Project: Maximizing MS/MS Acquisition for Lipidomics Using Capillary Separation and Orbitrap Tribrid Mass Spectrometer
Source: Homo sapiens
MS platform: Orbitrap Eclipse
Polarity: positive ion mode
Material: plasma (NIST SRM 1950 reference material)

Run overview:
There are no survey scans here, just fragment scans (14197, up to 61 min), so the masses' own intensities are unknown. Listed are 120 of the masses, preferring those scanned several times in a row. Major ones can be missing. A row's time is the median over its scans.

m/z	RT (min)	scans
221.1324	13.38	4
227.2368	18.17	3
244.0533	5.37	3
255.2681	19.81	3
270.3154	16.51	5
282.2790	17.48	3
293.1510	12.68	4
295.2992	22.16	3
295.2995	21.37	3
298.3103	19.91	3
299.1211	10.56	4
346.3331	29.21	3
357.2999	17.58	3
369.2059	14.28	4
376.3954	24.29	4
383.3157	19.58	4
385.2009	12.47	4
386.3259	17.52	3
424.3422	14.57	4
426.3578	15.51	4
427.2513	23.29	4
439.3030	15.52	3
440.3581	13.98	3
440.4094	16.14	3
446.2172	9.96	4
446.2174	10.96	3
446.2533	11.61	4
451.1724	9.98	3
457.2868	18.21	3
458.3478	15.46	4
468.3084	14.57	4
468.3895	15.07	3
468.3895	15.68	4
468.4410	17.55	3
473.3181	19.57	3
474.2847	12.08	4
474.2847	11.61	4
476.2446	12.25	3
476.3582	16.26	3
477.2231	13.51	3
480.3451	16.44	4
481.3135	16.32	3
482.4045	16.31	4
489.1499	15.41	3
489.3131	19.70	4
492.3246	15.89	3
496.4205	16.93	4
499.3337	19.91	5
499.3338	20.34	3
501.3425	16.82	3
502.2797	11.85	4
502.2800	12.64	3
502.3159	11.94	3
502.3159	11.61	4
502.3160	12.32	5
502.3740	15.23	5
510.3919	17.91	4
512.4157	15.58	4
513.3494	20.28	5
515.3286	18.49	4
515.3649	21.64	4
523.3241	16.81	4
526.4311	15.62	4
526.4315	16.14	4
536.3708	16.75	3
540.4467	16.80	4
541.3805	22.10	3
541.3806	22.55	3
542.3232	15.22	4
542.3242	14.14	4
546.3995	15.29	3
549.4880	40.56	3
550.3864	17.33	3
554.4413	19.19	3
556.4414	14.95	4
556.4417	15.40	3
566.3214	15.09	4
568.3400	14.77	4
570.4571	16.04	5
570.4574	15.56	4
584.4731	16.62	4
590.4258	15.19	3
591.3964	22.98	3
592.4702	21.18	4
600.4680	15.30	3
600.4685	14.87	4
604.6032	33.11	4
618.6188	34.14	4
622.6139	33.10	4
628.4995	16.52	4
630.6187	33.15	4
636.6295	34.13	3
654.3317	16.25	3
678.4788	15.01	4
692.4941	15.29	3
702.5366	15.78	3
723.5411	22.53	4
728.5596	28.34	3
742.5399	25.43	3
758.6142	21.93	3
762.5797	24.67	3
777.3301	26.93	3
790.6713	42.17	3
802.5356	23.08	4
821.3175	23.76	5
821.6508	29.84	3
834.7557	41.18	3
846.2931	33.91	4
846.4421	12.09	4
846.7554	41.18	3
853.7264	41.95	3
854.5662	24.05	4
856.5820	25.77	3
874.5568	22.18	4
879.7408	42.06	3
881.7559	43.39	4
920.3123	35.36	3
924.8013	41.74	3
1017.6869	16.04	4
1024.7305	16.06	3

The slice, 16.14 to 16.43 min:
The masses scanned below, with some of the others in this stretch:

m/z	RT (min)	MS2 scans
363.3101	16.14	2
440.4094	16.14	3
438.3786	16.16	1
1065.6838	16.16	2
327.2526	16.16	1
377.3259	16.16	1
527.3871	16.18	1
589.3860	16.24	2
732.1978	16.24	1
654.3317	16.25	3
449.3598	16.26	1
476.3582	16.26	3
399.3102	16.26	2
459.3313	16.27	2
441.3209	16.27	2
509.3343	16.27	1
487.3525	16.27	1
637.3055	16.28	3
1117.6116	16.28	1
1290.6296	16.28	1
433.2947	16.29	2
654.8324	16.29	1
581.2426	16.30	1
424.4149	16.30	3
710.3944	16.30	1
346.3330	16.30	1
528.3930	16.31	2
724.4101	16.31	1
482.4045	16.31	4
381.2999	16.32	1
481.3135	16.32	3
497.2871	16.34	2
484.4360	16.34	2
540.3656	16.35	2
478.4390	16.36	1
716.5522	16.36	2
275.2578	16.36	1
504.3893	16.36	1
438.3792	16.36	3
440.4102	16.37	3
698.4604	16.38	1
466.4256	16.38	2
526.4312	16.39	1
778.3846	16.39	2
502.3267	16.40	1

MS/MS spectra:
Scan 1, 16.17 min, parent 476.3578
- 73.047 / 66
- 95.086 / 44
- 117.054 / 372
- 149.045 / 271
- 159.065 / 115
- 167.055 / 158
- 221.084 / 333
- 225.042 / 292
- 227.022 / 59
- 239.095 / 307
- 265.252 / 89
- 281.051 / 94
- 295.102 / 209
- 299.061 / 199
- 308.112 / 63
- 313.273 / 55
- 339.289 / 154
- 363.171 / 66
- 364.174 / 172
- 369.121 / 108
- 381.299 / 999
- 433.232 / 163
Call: Likely siloxane background ion.

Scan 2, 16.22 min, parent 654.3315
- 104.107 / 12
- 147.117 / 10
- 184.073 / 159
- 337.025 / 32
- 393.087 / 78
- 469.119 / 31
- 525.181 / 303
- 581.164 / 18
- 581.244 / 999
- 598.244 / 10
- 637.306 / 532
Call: Tentative composition C33H54NO8P2+.

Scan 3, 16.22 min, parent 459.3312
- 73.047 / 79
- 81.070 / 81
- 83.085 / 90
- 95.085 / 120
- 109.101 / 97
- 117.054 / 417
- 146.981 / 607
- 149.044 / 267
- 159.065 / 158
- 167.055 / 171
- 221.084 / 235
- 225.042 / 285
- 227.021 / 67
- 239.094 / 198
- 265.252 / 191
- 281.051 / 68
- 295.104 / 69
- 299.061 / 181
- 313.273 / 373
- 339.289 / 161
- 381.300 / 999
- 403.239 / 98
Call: Mass differences fit C6H10O4 to 313.273. Fragments with one fitting formula: 159.065 C7H11O4+, 149.044 C5H9O5+, 117.054 C5H9O3+, 109.101 C8H13+, 95.085 C7H11+, 83.085 C6H11+, 81.070 C6H9+. No formula scored well. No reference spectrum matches.

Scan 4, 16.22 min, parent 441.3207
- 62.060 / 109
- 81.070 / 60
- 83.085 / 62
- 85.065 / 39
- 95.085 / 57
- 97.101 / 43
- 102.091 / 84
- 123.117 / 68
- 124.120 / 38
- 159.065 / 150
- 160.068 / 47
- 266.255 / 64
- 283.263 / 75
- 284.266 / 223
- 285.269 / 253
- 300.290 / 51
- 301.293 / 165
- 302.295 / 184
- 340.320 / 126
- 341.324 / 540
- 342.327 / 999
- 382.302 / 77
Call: Composition C25H45O6+; not identified further. A better scan would help confirm this. Some main peaks are unassigned, so the spectrum may be mixed.

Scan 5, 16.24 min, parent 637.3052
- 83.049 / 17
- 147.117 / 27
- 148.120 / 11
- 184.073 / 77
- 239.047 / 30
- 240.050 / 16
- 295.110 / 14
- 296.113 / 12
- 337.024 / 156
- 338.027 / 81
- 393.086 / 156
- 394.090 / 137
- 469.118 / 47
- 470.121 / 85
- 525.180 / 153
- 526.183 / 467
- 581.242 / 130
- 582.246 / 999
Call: Tentative composition C33H51O8P2+. This ion alone may not settle the call.

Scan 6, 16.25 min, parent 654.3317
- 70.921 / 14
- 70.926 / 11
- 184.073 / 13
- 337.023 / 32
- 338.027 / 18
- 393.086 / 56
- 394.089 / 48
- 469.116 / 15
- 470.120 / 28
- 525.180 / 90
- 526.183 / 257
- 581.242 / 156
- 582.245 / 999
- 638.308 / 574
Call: Tentative composition C33H54NO8P2+.

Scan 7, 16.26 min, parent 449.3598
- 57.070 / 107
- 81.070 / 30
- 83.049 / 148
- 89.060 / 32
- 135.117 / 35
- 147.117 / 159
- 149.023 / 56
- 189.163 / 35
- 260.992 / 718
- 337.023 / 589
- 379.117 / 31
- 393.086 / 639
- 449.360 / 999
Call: Composition C26H50NaO4+; not identified further. This ion alone may not settle the call. Some main peaks are unassigned, so the spectrum may be mixed.

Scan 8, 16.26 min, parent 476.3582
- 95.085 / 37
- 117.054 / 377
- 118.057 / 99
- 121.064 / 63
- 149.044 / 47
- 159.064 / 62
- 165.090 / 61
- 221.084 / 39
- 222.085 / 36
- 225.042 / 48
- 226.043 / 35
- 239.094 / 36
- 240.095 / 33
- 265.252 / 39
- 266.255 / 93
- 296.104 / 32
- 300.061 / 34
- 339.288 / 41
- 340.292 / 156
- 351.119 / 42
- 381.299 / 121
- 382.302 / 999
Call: Likely siloxane background ion. A better scan would help confirm this.

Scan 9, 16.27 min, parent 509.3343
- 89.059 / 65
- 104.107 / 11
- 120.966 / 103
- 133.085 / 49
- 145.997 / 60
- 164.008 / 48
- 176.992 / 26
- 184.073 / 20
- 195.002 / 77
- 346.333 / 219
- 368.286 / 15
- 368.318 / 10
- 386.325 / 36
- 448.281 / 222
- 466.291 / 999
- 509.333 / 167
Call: Tentative composition C24H50N2O7P+. A better scan would help confirm this.
Candidates for C24H49N2O7P [M+H]+, with the chance of each: CCCCCCCCCCCCCCCC(=O)NC(COP(=O)([O-])OCC[N+](C)(C)C)C(=O)O (31%); something else (69%)
Annotated peaks: 346.333 C23H42N2+•; 448.281 C22H43NO6P+ loss of C2H7NO; 466.291 C22H45NO7P+ loss of C2H5N; 509.333 C24H50N2O7P+ precursor

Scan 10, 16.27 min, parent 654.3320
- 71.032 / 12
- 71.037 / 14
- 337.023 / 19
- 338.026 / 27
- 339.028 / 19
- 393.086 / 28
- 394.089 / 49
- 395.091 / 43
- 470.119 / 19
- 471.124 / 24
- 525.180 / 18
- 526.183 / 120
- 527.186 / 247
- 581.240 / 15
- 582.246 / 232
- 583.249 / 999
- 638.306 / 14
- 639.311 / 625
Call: Tentative composition C33H54NO8P2+. A better scan would help confirm this.

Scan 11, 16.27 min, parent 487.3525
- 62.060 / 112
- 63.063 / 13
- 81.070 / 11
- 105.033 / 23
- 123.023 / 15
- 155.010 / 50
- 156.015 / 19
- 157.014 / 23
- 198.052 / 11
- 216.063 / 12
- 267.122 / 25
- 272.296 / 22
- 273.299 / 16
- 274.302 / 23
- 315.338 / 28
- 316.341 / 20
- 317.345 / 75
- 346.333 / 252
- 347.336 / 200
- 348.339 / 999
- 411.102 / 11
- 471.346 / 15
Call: Mass differences fit C2H8NO4P to 346.333. Fragments with one fitting formula: 62.060 C2H8NO+. No formula scored well. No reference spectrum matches.

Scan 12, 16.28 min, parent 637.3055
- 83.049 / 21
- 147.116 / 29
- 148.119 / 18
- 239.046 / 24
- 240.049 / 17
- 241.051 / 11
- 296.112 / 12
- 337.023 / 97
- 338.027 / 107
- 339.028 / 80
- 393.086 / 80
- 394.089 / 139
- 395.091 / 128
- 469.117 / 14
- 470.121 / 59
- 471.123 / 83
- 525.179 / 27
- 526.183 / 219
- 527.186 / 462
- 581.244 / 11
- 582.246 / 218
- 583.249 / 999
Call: Tentative composition C37H43FN2NaO5+. A better scan would help confirm this.

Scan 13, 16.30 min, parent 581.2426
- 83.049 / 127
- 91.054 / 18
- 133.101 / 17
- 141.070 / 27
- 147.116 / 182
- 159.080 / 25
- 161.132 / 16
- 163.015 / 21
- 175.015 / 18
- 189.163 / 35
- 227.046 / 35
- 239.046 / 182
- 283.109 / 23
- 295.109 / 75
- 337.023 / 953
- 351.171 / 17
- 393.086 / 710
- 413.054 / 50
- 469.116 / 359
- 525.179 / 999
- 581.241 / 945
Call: Mass differences fit C4H8 to 525.179. Fragments with one fitting formula: 147.116 C11H15+, 83.049 C5H7O+. Candidate ion formulas, none certain: C29H43O8P2+ 0.23. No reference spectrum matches.

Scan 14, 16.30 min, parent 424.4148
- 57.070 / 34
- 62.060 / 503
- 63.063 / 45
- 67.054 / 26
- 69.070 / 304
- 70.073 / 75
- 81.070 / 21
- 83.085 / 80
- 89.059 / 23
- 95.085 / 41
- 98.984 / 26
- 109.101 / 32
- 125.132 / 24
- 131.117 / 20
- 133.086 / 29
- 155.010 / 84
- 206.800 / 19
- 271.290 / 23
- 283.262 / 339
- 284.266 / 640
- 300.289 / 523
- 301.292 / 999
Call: C27H54NO2+; most likely C27H53NO2 as [M+H]+. No structure assigned. Likely class: Fatty Acyls. A better scan would help confirm this.
Candidates for C27H53NO2 [M+H]+, with the chance of each: CCCCCCCCCCCCCCCC(=O)OCCN1C(C)(C)CCCC1(C)C (in silico) (16%); something else (84%)
Annotated peaks: 62.060 C2H8NO+; 69.070 C5H9+; 83.085 C6H11+; 95.085 C7H11+; 283.262 C18H35O2+; 300.289 C18H38NO2+

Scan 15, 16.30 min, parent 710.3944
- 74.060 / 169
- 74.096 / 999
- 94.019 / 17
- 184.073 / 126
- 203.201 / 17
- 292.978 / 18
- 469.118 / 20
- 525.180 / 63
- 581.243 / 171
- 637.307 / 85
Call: Fragments with one fitting formula: 74.096 C4H12N+, 74.060 C3H8NO+. Candidate ion formulas, none certain: C33H60NO15+ 0.34. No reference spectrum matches.

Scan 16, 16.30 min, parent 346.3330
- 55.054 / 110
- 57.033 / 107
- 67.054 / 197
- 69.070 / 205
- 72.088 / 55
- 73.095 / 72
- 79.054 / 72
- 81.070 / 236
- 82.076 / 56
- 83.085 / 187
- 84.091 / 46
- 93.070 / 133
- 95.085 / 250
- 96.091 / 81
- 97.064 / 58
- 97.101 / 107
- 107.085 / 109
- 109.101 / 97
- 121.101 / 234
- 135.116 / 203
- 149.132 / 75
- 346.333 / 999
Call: Fragments with one fitting formula: 135.116 C10H15+, 121.101 C9H13+, 109.101 C8H13+, 107.085 C8H11+, 97.101 C7H13+, 97.064 C6H9O+, 95.085 C7H11+, 93.070 C7H9+, 83.085 C6H11+, 81.070 C6H9+, 79.054 C6H7+, 69.070 C5H9+, 67.054 C5H7+, 57.033 C3H5O+, 55.054 C4H7+. No formula scored well. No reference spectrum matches.

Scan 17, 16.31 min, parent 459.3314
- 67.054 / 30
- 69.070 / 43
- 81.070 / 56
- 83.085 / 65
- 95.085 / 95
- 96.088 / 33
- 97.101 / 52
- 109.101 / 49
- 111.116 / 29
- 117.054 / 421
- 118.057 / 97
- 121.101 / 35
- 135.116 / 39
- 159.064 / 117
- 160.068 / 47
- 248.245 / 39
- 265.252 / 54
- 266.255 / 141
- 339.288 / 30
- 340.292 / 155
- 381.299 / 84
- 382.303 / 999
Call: Tentative composition C25H47O7+. This ion alone may not settle the call. Some main peaks are unassigned, so the spectrum may be mixed.

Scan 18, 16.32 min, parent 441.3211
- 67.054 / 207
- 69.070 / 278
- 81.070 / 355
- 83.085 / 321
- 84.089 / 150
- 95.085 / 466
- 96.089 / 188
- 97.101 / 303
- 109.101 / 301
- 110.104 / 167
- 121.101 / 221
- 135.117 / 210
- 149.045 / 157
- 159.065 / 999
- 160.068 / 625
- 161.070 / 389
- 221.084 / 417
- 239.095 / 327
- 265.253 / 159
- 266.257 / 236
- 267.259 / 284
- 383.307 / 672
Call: C25H45O6+; most likely C25H44O6 as [M+H]+. No structure assigned. Likely class: Glycerolipids.
Annotated peaks: 67.054 C5H7+; 69.070 C5H9+; 81.070 C6H9+; 83.085 C6H11+; 95.085 C7H11+; 97.101 C7H13+; 109.101 C8H13+; 121.101 C9H13+; 135.117 C10H15+; 149.045 C5H9O5+; 159.065 C7H11O4+

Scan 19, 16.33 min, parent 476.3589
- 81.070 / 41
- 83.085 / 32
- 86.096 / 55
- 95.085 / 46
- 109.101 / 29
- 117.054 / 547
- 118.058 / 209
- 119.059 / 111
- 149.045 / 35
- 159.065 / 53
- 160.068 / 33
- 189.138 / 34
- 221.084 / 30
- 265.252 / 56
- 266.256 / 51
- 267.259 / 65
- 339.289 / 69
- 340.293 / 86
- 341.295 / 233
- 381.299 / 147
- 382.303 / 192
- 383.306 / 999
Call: Likely siloxane background ion. A better scan would help confirm this.

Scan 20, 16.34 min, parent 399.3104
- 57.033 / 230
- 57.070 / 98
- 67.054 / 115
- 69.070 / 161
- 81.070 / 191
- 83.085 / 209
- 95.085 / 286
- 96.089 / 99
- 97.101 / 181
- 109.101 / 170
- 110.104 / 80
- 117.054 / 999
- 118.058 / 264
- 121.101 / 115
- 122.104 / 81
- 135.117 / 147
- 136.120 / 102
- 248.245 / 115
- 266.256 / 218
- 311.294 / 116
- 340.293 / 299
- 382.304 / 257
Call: Tentative composition C23H43O5+.
Annotated peaks: 57.033 C3H5O+; 57.070 C4H9+; 67.054 C5H7+; 69.070 C5H9+; 81.070 C6H9+; 83.085 C6H11+; 95.085 C7H11+; 97.101 C7H13+; 109.101 C8H13+; 117.054 C5H9O3+; 121.101 C9H13+; 135.117 C10H15+; 311.294 C20H39O2+ loss of C3H4O3

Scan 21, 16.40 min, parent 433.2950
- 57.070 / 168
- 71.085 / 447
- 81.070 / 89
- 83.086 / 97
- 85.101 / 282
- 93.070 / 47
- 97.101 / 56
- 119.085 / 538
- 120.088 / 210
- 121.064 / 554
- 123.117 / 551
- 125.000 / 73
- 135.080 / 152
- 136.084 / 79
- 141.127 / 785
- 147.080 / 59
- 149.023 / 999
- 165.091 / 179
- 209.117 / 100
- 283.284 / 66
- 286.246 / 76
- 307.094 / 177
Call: Composition C26H41O5+; not identified further.
Annotated peaks: 57.070 C4H9+; 71.085 C5H11+; 81.070 C6H9+; 83.086 C6H11+; 85.101 C6H13+; 93.070 C7H9+; 97.101 C7H13+; 119.085 C9H11+; 121.064 C8H9O+; 123.117 C9H15+; 135.080 C9H11O+; 141.127 C9H17O+; 147.080 C10H11O+; 149.023 C8H5O3+; 165.091 C10H13O2+; 209.117 C12H17O3+

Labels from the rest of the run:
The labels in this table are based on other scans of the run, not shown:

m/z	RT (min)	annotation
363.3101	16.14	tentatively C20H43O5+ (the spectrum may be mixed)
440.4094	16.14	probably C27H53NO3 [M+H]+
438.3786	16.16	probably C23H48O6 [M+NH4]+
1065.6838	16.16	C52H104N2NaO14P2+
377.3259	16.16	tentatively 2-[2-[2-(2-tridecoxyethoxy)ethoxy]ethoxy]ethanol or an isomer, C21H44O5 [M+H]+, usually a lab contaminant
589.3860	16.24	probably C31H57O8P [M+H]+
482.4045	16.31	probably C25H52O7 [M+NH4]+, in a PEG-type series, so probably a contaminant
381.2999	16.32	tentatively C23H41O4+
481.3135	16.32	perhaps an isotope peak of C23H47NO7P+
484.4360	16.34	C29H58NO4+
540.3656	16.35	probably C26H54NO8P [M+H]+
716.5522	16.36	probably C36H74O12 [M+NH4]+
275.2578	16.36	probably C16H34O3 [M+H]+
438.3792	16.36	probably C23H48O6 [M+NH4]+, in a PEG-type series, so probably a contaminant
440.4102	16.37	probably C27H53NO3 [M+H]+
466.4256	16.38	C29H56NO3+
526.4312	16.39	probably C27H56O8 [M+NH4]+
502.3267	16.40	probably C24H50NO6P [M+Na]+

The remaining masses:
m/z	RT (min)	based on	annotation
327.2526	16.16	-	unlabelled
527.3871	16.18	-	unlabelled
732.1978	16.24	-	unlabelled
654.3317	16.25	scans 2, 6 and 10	tentatively C33H54NO8P2+
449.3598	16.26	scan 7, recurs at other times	probably C26H50NaO4+ (the spectrum may be mixed) (perhaps background, or a peak's tail)
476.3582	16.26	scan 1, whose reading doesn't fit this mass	unlabelled
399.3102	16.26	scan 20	tentatively C23H43O5+
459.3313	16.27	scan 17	tentatively C25H47O7+ (the spectrum may be mixed)
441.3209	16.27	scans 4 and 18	probably C25H44O6 [M+H]+
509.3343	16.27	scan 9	tentatively C24H50N2O7P+
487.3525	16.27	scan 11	unlabelled
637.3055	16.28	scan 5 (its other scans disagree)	tentatively C33H51O8P2+
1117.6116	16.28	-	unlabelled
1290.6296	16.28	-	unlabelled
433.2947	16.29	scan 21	C26H41O5+
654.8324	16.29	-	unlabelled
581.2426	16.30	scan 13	unlabelled
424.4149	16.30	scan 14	probably C27H53NO2 [M+H]+
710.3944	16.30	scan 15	unlabelled
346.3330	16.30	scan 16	unlabelled
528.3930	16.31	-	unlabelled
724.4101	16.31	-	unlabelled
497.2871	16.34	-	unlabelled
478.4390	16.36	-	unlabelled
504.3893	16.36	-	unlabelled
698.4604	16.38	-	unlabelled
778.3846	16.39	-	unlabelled